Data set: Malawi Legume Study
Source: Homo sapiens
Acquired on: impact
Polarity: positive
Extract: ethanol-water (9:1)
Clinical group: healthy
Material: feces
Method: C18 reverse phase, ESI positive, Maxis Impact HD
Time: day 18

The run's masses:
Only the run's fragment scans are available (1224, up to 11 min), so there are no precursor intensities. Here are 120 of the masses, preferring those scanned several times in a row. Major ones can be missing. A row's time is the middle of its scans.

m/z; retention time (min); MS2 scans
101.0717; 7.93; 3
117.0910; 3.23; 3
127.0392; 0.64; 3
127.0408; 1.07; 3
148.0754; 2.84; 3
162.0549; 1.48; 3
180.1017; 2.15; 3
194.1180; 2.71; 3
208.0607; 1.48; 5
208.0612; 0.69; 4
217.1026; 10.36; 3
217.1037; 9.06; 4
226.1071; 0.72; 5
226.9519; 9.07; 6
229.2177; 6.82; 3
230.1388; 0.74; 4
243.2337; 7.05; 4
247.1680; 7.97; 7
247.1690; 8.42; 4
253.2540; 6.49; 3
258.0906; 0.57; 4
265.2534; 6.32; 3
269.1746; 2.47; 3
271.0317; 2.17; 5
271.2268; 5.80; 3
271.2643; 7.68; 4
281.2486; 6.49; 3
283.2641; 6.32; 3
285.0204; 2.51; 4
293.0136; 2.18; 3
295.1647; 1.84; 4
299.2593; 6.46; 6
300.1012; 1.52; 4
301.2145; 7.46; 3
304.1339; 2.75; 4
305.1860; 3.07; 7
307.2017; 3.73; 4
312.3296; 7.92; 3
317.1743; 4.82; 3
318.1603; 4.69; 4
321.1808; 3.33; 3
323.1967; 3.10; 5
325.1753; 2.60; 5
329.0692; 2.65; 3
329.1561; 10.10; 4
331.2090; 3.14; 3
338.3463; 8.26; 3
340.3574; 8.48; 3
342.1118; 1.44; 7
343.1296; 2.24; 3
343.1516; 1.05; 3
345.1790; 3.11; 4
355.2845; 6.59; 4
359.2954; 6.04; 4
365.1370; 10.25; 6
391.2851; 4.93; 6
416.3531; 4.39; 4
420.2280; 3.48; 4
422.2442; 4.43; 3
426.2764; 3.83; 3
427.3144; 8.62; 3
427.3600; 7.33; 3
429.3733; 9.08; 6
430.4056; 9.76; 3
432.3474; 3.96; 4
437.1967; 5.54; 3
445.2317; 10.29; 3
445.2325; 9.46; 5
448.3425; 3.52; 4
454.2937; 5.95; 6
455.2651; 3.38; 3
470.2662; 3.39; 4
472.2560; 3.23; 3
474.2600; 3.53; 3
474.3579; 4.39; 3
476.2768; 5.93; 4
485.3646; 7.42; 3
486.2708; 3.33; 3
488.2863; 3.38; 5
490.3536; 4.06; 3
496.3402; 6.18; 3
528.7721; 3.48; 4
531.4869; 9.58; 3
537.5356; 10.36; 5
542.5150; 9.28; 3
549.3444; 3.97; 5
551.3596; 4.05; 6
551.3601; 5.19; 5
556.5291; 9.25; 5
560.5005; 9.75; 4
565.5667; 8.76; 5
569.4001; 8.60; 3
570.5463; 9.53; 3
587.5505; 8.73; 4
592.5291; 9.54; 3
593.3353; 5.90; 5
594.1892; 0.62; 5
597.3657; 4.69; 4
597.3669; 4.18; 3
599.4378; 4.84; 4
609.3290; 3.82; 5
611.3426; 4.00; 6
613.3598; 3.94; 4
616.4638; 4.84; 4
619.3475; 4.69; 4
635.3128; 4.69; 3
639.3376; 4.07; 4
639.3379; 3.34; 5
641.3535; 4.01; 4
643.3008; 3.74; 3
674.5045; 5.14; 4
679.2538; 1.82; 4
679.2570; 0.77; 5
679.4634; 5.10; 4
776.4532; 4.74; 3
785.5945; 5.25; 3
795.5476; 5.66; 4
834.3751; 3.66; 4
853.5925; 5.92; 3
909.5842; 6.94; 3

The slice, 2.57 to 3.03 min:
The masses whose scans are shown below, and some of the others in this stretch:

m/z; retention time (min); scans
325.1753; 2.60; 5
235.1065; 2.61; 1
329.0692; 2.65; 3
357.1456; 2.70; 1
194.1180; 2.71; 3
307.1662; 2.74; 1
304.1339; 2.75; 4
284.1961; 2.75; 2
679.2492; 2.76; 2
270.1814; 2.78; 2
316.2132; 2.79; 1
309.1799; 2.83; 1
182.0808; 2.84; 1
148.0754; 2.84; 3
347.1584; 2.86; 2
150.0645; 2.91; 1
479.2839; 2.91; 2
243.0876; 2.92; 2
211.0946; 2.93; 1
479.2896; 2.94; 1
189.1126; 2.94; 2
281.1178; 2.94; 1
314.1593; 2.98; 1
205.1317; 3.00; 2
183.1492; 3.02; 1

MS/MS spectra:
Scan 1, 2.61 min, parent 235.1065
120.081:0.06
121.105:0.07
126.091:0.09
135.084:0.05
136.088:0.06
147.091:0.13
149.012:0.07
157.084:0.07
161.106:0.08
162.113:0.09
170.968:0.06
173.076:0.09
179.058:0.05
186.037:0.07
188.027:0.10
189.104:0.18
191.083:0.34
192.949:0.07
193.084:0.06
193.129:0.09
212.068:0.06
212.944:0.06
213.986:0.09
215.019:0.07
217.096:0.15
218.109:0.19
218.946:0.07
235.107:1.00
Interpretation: Composition C12H15N2O3+; not identified further. A better scan would help confirm this.

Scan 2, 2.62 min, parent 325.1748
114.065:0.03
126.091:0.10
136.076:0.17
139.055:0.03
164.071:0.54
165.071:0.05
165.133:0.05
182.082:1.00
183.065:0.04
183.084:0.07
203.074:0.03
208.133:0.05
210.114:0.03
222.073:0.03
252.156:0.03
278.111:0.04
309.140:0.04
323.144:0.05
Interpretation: Tentative composition C16H25N2O5+. This ion alone may not settle the call.
Assigned peaks:
  208.133 = C12H18NO2+
  182.082 = C9H12NO3+
  164.071 = C9H10NO2+
  136.076 = C8H10NO+
  126.091 = C7H12NO+

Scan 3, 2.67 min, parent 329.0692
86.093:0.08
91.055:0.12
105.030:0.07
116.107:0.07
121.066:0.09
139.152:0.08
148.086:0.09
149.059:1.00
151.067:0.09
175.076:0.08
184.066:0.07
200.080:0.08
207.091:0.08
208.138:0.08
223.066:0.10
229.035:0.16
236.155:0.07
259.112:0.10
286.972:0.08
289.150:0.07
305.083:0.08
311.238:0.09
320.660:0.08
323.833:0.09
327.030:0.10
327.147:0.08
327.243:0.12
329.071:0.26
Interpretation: Low-mass fragments fit 91.055 C7H7+.

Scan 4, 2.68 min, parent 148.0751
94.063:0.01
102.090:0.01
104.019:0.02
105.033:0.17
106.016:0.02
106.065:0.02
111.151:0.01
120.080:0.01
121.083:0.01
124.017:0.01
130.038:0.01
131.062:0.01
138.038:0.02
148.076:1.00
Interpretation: Ion C9H10NO+, likely [M+H]+ of C9H9NO; structure open.
Assigned peaks:
  148.076 = C9H10NO+ (precursor)
  120.080 = C8H10N+ loss of CO
  106.065 = C7H8N+ loss of C2H2O
  105.033 = C7H5O+ loss of C2H5N

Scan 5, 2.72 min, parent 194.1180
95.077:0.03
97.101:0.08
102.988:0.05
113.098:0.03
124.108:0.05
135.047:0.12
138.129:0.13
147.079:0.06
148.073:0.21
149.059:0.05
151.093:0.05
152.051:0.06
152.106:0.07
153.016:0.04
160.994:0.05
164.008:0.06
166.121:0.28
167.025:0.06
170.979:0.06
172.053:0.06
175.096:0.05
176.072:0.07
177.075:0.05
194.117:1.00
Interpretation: Ion C11H16NO2+, likely [M+H]+ of C11H15NO2; structure open.

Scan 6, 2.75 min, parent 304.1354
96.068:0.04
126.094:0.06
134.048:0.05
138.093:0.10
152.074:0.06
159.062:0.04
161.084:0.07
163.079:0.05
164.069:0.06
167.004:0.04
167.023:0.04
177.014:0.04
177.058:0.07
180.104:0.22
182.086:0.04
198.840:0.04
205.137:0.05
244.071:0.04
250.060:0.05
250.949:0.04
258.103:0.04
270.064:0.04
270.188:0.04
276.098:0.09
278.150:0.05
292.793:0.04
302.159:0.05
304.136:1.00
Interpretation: Low-mass fragments fit 138.093 C8H12NO+.

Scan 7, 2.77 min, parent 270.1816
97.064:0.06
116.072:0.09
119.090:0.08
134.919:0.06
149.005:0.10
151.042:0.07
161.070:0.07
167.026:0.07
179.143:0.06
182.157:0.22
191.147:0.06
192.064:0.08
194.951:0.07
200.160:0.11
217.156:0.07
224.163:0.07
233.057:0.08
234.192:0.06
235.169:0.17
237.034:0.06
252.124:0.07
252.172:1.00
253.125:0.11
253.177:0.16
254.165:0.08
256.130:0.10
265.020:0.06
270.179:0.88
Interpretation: Precursor loses H2O to 252.172. Candidate ion formulas, none certain: C13H24N3O3+, score 0.66. If right, neutral C13H23N3O3, [M+H]+. If C13H24N3O3+: assigned product ions: 252.172 C13H22N3O2+, 217.156 C10H21N2O3+, 179.143 C12H19O+, 97.064 C6H9O+.

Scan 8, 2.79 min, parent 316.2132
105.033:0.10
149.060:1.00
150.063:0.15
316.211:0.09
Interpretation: Candidate ion formulas, none certain: C16H30NO5+, score 0.84. If right, neutral C16H29NO5, [M+H]+. If C16H30NO5+: fragments: 149.060 C9H9O2+, 105.033 C7H5O+.

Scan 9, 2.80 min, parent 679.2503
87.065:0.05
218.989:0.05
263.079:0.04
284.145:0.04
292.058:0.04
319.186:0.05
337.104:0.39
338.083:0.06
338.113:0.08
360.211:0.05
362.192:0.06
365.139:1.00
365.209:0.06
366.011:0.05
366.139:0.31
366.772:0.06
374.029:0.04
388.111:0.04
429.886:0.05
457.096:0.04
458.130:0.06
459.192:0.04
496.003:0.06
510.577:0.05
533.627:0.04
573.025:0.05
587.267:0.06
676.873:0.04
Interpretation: Tentative composition C35H35N8O5S+. A better scan would help confirm this.
Structure candidates for C35H34N8O5S [M+H]+, most likely first:
  [C-]#[N+]C(=Cc1cc2c(s1)-c1ccc(N(C)CCOC(=O)NCc3ccc(COc4nc(N)nc5nc[nH]c45)cc3)cc1C2(C)C)C(=O)OC: 0.19
  COC(=O)C(C#N)=Cc1cc2c(s1)-c1ccc(N(C)CCOC(=O)NCc3ccc(COc4nc(N)nc5nc[nH]c45)cc3)cc1C2(C)C: 0.08
  not listed: 0.73

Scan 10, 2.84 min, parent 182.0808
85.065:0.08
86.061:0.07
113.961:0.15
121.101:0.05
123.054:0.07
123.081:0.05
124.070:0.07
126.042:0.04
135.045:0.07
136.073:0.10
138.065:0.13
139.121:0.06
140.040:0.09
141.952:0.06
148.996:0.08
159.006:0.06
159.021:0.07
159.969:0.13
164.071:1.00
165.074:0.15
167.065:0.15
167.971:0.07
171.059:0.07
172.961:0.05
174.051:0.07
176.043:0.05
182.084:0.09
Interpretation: Ion C9H12NO3+, likely [M+H]+ of C9H11NO3; structure open.
Assigned peaks:
  164.071 = C9H10NO2+ loss of H2O
  135.045 = C8H7O2+ loss of CH5NO
  123.081 = C8H11O+ loss of CHNO2
  86.061 = C4H8NO+ loss of C5H4O2
  85.065 = C5H9O+ loss of C4H3NO2

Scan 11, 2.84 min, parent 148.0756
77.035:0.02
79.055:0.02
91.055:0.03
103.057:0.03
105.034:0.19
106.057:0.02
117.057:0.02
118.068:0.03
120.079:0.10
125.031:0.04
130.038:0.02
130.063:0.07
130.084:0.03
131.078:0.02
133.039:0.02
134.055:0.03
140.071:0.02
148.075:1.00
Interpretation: Ion C9H10NO+, likely [M+H]+ of C9H9NO; structure open.

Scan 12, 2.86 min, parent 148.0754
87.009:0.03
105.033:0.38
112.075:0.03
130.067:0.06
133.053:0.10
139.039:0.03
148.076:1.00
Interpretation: Ion C9H10NO+, likely [M+H]+ of C9H9NO; structure open.
Assigned peaks:
  148.076 = C9H10NO+ (precursor)
  105.033 = C7H5O+ loss of C2H5N
Structure candidates for C9H9NO [M+H]+, most likely first:
  2-methyl-1H-indol-3-ol, Cc1[nH]c2ccccc2c1O: 0.14
  3-methyl-1H-indol-2-ol, Cc1c(O)[nH]c2ccccc12: 0.07
  7-methyl-1H-indol-2-ol, Cc1cccc2cc(O)[nH]c12: 0.06
  3-methyl-2-oxindole, CC1C(O)=Nc2ccccc21: 0.06
  not listed: 0.67

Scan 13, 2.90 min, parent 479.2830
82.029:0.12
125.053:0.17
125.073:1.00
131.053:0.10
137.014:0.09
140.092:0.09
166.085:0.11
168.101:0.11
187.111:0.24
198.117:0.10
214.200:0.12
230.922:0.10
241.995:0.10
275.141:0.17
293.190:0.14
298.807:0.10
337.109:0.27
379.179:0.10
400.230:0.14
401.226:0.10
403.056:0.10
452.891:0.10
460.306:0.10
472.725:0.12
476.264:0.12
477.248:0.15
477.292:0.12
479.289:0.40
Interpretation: Low-mass fragments fit 140.092 C5H10N5+, 82.029 C4H4NO+.

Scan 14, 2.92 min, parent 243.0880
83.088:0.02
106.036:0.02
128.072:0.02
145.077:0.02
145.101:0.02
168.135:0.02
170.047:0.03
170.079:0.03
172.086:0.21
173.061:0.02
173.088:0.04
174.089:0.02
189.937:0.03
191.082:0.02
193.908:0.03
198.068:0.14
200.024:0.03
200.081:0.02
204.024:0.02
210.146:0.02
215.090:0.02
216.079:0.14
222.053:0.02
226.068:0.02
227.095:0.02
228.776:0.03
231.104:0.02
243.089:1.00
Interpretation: Tentatively lumichrome, Cc1cc2nc3[nH]c(=O)[nH]c(=O)c3nc2cc1C (C12H10N4O2, [M+H]+).
Assigned peaks:
  243.089 = C12H11N4O2+ (precursor)
  216.079 = C11H10N3O2+ loss of HCN
  200.081 = C11H10N3O+ loss of HNCO
  172.086 = C10H10N3+ loss of C2HNO2
  145.077 = C9H9N2+ loss of C3H2N2O2
Structure candidates for C12H10N4O2 [M+H]+, most likely first:
  lumichrome, Cc1cc2nc3[nH]c(=O)[nH]c(=O)c3nc2cc1C: 0.57
  not listed: 0.43

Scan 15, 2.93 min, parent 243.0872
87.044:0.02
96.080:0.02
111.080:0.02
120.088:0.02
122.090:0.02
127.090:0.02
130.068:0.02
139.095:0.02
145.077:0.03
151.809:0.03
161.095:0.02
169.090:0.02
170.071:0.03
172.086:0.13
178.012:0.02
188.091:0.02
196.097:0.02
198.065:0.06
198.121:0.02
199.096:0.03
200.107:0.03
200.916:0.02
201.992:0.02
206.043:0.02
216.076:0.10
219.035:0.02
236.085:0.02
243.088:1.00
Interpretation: Tentatively lumichrome, Cc1cc2nc3[nH]c(=O)[nH]c(=O)c3nc2cc1C (C12H10N4O2, [M+H]+).

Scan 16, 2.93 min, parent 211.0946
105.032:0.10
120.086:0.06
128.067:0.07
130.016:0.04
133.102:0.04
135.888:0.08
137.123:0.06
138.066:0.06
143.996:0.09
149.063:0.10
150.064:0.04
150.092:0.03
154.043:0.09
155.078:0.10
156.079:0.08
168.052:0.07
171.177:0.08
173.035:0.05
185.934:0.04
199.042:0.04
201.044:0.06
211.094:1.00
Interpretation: Composition C9H16NaO4+; not identified further. This ion alone may not settle the call.

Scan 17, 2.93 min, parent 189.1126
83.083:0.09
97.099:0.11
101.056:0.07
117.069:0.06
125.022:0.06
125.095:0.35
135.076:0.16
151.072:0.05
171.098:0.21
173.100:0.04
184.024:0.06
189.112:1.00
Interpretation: Tentatively Azelaic acid, O=C(O)CCCCCCCC(=O)O (C9H16O4, [M+H]+).

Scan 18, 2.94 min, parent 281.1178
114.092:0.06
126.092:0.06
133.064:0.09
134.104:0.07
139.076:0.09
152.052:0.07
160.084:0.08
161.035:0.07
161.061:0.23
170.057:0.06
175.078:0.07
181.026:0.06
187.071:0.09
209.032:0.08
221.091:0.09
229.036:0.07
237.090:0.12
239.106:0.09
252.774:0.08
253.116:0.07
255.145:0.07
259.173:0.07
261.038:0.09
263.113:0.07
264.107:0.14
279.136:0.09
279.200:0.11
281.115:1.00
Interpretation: Precursor loses C2H2O to 239.106. Low-mass fragments fit 126.092 C7H12NO+, 114.092 C6H12NO+.

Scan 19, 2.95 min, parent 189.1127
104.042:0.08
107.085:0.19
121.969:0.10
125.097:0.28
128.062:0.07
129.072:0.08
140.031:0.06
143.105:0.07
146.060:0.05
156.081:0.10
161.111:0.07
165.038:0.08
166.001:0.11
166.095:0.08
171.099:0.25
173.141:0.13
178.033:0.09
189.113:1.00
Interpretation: Ion C9H17O4+, likely [M+H]+ of C9H16O4; structure open.

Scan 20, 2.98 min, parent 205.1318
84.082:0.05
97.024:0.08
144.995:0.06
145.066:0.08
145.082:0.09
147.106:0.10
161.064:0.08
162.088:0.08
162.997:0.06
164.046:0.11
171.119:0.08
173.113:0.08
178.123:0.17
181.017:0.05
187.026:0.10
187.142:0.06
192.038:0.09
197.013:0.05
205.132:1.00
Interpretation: Tentative composition C10H18N2NaO+. A better scan would help confirm this.

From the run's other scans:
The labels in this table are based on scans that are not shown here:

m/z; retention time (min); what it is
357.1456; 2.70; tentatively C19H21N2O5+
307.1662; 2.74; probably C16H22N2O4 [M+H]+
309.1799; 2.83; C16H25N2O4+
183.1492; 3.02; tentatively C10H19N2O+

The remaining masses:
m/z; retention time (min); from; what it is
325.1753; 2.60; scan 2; tentatively C16H25N2O5+
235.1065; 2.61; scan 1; probably C12H15N2O3+
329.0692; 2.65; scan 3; unknown
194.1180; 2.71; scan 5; probably C11H15NO2 [M+H]+
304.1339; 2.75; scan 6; unknown
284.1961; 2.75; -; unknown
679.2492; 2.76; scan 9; tentatively C35H35N8O5S+
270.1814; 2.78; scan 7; unknown
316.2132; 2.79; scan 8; unknown
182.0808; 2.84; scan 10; probably C9H11NO3 [M+H]+
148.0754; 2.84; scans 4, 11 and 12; probably C9H9NO [M+H]+
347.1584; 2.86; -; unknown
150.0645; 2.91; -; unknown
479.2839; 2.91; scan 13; unknown
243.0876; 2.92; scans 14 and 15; tentatively lumichrome, C12H10N4O2 [M+H]+
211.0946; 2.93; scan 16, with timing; probably [M+Na]+ of the molecule that gives 189.1126 (tentatively Azelaic acid)
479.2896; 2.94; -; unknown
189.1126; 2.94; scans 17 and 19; tentatively Azelaic acid, C9H16O4 [M+H]+
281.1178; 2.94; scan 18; unknown
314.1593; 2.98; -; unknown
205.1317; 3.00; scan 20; tentatively C10H18N2NaO+

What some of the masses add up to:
- At 2.94 min, 2 masses probably come from one molecule, tentatively Azelaic acid (C9H16O4): 189.1126 [M+H]+ and 211.0946 [M+Na]+.